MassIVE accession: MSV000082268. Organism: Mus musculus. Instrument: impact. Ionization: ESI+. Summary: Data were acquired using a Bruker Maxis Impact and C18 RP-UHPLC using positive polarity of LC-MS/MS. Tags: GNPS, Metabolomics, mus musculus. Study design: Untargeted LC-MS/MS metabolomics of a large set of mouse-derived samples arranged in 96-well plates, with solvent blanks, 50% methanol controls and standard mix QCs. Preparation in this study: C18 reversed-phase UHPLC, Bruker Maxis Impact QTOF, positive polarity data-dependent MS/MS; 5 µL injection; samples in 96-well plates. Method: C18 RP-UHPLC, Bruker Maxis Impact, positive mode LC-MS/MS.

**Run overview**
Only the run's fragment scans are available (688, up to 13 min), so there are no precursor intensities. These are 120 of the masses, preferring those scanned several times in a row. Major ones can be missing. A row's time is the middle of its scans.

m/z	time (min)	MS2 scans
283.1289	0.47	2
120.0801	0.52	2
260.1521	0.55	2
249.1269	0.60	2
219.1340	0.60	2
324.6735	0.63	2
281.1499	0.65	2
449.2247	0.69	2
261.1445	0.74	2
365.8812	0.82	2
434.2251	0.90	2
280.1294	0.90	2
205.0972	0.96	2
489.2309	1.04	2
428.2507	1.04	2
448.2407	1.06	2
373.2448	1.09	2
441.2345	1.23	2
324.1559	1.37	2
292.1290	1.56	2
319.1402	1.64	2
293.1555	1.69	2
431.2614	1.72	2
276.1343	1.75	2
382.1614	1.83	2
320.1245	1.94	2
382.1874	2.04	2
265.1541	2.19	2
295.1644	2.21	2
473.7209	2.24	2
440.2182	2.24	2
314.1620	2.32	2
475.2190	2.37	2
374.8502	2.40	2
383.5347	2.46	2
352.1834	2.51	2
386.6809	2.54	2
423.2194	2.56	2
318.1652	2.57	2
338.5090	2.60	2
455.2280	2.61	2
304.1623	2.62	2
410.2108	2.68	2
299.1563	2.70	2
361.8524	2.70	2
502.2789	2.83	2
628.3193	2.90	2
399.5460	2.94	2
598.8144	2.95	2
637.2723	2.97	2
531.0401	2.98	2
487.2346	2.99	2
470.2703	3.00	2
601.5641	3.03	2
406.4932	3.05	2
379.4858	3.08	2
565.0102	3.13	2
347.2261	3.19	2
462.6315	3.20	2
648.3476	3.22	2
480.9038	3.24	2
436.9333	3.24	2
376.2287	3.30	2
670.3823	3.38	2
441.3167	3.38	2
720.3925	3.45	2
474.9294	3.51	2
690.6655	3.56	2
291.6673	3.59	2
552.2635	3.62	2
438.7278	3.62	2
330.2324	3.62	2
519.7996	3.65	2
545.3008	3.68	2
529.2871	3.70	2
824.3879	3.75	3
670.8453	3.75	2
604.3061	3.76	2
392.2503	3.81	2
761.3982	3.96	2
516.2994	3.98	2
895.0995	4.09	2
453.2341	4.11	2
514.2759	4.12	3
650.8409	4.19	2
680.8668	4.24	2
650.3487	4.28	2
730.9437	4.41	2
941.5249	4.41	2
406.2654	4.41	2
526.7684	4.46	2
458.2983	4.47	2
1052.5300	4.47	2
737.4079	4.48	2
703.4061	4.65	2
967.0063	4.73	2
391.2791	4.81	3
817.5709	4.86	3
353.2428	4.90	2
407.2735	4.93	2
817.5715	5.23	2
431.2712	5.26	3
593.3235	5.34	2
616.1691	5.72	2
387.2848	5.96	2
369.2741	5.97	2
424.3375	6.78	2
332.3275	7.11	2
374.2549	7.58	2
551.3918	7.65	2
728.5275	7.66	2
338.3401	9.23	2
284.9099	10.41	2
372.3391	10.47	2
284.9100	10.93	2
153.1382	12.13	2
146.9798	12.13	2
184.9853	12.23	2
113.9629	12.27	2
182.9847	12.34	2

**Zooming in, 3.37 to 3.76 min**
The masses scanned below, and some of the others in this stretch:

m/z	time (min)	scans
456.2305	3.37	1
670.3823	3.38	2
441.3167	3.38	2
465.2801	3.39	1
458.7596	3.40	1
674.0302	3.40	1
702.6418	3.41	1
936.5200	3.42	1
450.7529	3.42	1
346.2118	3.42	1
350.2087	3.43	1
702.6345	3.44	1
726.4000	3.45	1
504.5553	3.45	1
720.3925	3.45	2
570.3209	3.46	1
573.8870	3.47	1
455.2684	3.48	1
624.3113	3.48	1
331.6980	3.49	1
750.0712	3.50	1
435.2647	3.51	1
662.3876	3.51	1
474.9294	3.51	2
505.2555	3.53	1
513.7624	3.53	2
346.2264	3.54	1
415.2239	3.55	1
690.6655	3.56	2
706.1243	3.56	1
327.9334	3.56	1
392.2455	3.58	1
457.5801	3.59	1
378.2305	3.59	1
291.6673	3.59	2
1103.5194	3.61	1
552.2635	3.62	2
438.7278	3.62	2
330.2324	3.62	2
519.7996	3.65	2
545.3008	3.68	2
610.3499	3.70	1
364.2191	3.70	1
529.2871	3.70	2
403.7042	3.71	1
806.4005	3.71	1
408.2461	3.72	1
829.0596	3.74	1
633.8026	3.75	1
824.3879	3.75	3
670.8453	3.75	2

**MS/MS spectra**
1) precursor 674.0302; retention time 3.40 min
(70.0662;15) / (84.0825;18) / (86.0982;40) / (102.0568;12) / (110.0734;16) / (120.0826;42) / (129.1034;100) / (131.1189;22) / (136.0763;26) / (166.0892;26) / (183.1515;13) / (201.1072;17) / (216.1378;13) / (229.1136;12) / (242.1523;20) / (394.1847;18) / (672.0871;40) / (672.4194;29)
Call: Fragments with one fitting formula: 131.1189 C6H15N2O+, 70.0662 C4H8N+. Formula: undetermined. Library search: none.

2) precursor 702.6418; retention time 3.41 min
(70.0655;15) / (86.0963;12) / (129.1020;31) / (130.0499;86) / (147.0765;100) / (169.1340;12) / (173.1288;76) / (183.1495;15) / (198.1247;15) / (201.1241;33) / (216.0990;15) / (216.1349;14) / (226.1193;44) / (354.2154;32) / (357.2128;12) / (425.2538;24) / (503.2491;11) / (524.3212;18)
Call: Fragments with one fitting formula: 169.1340 C9H17N2O+, 86.0963 C5H12N+, 70.0655 C4H8N+. Often a marker: 70.0655 (proline immonium); isomers are possible. Formula: undetermined. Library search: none.

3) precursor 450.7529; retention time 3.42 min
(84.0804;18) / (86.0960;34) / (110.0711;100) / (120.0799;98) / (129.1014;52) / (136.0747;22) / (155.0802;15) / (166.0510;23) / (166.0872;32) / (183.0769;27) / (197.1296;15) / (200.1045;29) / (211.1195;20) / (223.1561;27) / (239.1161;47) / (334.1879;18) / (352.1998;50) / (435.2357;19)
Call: Fragments with one fitting formula: 86.0960 C5H12N+, 84.0804 C5H10N+. Often a marker: 86.0960 (leucine or isoleucine immonium), 84.0804 (lysine or pipecolate immonium); isomers are possible. Formula: undetermined. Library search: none.

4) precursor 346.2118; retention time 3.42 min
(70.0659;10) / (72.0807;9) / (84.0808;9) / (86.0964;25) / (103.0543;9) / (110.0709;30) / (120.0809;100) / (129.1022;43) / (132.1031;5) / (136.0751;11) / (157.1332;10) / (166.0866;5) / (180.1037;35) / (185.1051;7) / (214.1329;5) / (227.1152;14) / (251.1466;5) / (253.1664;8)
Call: Best ion formula, uncertain: C14H28N5O5+. This spectrum alone may not be enough to confirm it. (p = 0.57).
Structure candidates for C14H27N5O5 [M+H]+, most likely first:
0.10 CC(N)C(=O)NCC(=O)NC(C)C(=O)NC(CCCCN)C(=O)O (in silico)
0.90 something else

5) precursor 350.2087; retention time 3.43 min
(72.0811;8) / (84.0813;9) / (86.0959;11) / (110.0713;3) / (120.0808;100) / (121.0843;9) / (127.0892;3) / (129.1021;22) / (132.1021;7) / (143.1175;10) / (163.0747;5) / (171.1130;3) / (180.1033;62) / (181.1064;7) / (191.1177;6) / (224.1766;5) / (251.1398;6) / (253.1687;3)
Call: Fragment formulas: 143.1175 C7H15N2O+, 86.0959 C5H12N+, 84.0813 C5H10N+. C18H28N3O4+; most likely C18H27N3O4 as [M+H]+. No structure assigned. (p = 0.95)

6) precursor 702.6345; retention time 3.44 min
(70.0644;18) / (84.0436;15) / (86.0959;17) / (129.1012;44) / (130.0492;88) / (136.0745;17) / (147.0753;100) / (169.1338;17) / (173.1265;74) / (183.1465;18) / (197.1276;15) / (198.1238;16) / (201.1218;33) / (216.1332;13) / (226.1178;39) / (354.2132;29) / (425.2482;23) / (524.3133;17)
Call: Fragments with one fitting formula: 86.0959 C5H12N+, 70.0644 C4H8N+. Often a marker: 86.0959 (leucine or isoleucine immonium), 70.0644 (proline immonium); isomers are possible. Formula: undetermined. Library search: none.

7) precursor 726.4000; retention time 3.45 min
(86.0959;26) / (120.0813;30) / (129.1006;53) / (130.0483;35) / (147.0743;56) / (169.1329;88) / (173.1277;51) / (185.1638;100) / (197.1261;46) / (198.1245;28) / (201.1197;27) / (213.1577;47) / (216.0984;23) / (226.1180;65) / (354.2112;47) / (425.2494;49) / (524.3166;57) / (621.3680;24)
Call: Fragments with one fitting formula: 147.0743 C5H11N2O3+, 86.0959 C5H12N+. Often a marker: 86.0959 (leucine or isoleucine immonium); isomers are possible. Formula: undetermined. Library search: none.

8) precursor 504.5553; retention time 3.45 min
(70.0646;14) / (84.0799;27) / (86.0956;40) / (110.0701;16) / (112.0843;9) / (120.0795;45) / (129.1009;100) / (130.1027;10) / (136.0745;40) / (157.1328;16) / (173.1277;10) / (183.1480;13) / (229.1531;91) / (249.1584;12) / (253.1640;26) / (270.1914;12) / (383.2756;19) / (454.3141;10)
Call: Fragments with one fitting formula: 86.0956 C5H12N+, 84.0799 C5H10N+, 70.0646 C4H8N+. Often a marker: 86.0956 (leucine or isoleucine immonium), 84.0799 (lysine or pipecolate immonium); isomers are possible. Formula: undetermined. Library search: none.

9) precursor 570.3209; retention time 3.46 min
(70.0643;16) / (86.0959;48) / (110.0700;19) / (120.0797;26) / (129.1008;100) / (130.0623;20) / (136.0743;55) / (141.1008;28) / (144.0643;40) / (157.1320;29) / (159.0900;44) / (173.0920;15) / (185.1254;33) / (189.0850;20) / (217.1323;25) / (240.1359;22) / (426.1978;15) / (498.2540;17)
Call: Fragments with one fitting formula: 86.0959 C5H12N+, 70.0643 C4H8N+. Often a marker: 86.0959 (leucine or isoleucine immonium), 70.0643 (proline immonium); isomers are possible. Formula: undetermined. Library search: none.

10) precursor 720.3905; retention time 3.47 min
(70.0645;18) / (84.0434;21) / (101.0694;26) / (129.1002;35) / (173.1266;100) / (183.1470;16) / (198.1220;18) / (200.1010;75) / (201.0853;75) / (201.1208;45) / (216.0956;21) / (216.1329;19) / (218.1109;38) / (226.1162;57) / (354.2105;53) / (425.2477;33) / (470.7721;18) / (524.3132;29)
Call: Fragments with one fitting formula: 101.0694 C4H9N2O+, 70.0645 C4H8N+. Often a marker: 70.0645 (proline immonium); isomers are possible. Formula: undetermined. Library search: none.

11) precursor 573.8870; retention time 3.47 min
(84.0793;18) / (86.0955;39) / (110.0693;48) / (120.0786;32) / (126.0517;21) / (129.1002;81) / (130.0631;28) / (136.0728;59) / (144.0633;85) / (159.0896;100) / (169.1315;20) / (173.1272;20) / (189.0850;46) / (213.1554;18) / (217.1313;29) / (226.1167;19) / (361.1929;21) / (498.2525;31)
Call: Fragments with one fitting formula: 86.0955 C5H12N+, 84.0793 C5H10N+. Often a marker: 86.0955 (leucine or isoleucine immonium), 84.0793 (lysine or pipecolate immonium); isomers are possible. Formula: undetermined. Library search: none.

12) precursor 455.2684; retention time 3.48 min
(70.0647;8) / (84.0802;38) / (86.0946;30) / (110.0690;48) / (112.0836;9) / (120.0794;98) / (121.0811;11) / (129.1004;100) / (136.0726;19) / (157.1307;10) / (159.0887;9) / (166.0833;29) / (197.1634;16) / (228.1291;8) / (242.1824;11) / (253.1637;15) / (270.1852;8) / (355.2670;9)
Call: Fragments with one fitting formula: 86.0946 C5H12N+, 84.0802 C5H10N+, 70.0647 C4H8N+. Often a marker: 86.0946 (leucine or isoleucine immonium), 84.0802 (lysine or pipecolate immonium); isomers are possible. Formula: undetermined. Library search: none.

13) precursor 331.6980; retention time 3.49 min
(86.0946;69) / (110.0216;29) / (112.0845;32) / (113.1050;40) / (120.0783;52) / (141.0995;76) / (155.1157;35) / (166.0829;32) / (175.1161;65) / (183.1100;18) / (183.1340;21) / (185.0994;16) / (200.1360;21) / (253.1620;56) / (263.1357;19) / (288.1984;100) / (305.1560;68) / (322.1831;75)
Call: Fragments with one fitting formula: 86.0946 C5H12N+. Often a marker: 86.0946 (leucine or isoleucine immonium); isomers are possible. Formula: undetermined. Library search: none.

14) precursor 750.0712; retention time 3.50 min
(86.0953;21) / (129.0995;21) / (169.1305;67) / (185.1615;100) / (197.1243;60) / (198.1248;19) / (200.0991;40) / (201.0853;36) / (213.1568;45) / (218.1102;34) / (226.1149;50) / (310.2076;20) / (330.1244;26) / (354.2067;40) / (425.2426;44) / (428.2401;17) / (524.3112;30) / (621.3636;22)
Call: Fragments with one fitting formula: 86.0953 C5H12N+. Often a marker: 86.0953 (leucine or isoleucine immonium); isomers are possible. Formula: undetermined. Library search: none.

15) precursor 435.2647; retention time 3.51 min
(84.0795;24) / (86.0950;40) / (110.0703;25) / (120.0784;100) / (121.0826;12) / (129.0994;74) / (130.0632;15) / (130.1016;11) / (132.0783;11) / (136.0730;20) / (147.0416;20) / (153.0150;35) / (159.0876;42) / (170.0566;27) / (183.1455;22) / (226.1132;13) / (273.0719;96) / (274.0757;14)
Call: Fragments with one fitting formula: 86.0950 C5H12N+, 84.0795 C5H10N+. Often a marker: 86.0950 (leucine or isoleucine immonium), 84.0795 (lysine or pipecolate immonium); isomers are possible. Formula: undetermined. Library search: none.

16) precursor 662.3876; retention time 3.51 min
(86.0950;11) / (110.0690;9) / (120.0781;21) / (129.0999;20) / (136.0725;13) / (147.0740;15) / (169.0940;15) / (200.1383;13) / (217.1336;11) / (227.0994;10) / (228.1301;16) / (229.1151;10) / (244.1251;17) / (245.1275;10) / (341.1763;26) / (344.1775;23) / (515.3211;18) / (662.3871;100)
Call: C30H53N7NaO8+; most likely C30H53N7O8 as [M+Na]+. No structure assigned. This ion alone may not settle the call. (p = 0.77)

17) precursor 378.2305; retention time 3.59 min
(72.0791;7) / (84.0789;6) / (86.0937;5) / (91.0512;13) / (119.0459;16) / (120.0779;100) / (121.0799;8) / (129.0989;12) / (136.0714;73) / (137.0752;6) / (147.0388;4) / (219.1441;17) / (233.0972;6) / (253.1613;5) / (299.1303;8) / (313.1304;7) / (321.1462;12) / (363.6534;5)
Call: Fragments with one fitting formula: 84.0789 C5H10N+, 72.0791 C4H10N+. Formula: undetermined. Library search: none.

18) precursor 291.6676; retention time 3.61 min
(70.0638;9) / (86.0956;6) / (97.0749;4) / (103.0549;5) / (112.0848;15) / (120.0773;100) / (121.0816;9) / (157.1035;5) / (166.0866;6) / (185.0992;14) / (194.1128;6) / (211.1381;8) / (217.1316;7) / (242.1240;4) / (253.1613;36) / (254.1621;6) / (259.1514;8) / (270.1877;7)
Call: Fragments with one fitting formula: 86.0956 C5H12N+, 70.0638 C4H8N+. Formula: undetermined. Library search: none.

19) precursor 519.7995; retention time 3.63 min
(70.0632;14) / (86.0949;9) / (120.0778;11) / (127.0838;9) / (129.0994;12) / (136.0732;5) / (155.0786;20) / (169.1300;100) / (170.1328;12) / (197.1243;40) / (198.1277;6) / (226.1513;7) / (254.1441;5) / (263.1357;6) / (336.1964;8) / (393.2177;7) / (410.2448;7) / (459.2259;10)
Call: Fragments with one fitting formula: 86.0949 C5H12N+, 70.0632 C4H8N+. Formula: undetermined. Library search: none.

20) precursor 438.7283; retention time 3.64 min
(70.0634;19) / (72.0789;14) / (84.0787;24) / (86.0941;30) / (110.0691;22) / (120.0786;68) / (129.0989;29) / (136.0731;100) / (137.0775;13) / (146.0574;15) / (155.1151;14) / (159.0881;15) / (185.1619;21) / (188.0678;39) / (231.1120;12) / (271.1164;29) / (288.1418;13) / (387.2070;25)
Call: Fragments with one fitting formula: 72.0789 C4H10N+, 70.0634 C4H8N+. Often a marker: 70.0634 (proline immonium); isomers are possible. Formula: undetermined. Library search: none.

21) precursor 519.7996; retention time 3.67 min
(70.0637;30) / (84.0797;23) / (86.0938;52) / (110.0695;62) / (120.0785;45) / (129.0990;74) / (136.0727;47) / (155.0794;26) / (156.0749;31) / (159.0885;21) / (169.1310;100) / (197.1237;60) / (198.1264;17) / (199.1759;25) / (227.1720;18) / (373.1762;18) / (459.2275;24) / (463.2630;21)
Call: Fragments with one fitting formula: 84.0797 C5H10N+, 70.0637 C4H8N+. Often a marker: 84.0797 (lysine or pipecolate immonium), 70.0637 (proline immonium); isomers are possible. Formula: undetermined. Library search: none.

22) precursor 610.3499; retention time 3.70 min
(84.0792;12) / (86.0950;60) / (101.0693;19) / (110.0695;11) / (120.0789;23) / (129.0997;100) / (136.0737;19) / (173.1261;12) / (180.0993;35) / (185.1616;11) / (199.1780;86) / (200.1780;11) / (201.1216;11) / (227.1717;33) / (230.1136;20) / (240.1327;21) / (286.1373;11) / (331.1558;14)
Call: Fragments with one fitting formula: 101.0693 C4H9N2O+, 86.0950 C5H12N+, 84.0792 C5H10N+. Often a marker: 86.0950 (leucine or isoleucine immonium); isomers are possible. Formula: undetermined. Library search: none.

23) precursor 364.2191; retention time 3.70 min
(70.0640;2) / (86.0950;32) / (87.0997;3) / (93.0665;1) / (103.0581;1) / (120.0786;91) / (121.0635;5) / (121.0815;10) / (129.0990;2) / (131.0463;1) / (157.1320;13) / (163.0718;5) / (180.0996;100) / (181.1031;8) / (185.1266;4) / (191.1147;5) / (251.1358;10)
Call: C19H30N3O4+; most likely C19H29N3O4 as [M+H]+. No structure assigned. (p = 0.99).
Structure candidates for C19H29N3O4 [M+H]+, most likely first:
0.14 COC(=O)C(Cc1ccccc1)NC(=O)C(C)NC(=O)C(N)CC(C)C (in silico)
0.04 COC(=O)C(Cc1ccccc1)NC(=O)C(CC(C)C)NC(=O)C(C)N (in silico)
0.82 something else

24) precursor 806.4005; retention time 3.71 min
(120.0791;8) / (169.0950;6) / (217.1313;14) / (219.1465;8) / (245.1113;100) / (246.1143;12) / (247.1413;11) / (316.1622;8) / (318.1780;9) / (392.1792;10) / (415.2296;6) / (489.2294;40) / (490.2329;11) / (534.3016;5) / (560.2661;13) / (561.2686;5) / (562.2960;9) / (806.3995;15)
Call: C41H56N7O10+; most likely C41H55N7O10 as [M+H]+. No structure assigned. This scan alone may not settle the call. (p = 0.70).
Structure candidates for C41H55N7O10 [M+H]+, most likely first:
0.37 CC(NC(=O)C(NC(=O)C(N)Cc1ccccc1)C(C)C)C(=O)N1CCCC1C(=O)NC(Cc1ccccc1)C(=O)N1CCCC1C(=O)NC(CCC(=O)O)C(=O)O
0.63 something else

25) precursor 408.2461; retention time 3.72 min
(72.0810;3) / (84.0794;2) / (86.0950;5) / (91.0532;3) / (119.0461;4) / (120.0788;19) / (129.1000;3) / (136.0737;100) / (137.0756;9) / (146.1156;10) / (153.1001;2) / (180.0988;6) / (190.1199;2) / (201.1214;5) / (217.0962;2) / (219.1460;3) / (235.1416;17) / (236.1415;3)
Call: Best ion formula, uncertain: C21H34N3O5+. This spectrum alone may not be enough to confirm it. (p = 0.66)

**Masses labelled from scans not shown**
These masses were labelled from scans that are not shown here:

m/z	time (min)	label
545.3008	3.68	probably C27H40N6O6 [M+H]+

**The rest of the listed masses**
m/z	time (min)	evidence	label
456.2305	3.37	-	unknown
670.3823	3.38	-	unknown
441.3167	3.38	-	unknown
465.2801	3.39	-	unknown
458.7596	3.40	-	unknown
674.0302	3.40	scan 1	unknown
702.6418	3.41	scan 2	unknown
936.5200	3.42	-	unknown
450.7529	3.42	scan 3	unknown
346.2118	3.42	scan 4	tentatively C14H28N5O5+
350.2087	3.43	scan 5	probably C18H27N3O4 [M+H]+
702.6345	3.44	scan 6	unknown
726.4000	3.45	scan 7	unknown
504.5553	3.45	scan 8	unknown
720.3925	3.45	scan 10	unknown
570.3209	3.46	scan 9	unknown
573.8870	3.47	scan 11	unknown
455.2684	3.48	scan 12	unknown
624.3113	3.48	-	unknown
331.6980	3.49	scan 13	unknown
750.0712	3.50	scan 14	unknown
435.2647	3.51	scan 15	unknown
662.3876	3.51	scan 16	probably C30H53N7O8 [M+Na]+
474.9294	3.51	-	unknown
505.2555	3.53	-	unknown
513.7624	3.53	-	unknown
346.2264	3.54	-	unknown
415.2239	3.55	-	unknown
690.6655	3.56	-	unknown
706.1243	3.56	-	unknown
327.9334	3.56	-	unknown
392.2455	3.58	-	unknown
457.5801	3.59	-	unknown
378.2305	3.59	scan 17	unknown
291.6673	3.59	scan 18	unknown
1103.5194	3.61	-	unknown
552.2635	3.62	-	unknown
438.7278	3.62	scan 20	unknown
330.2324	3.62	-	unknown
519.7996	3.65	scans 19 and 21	unknown
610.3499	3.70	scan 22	unknown
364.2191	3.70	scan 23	probably C19H29N3O4 [M+H]+
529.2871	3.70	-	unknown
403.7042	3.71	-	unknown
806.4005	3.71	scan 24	probably C41H55N7O10 [M+H]+
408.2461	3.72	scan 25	tentatively C21H34N3O5+
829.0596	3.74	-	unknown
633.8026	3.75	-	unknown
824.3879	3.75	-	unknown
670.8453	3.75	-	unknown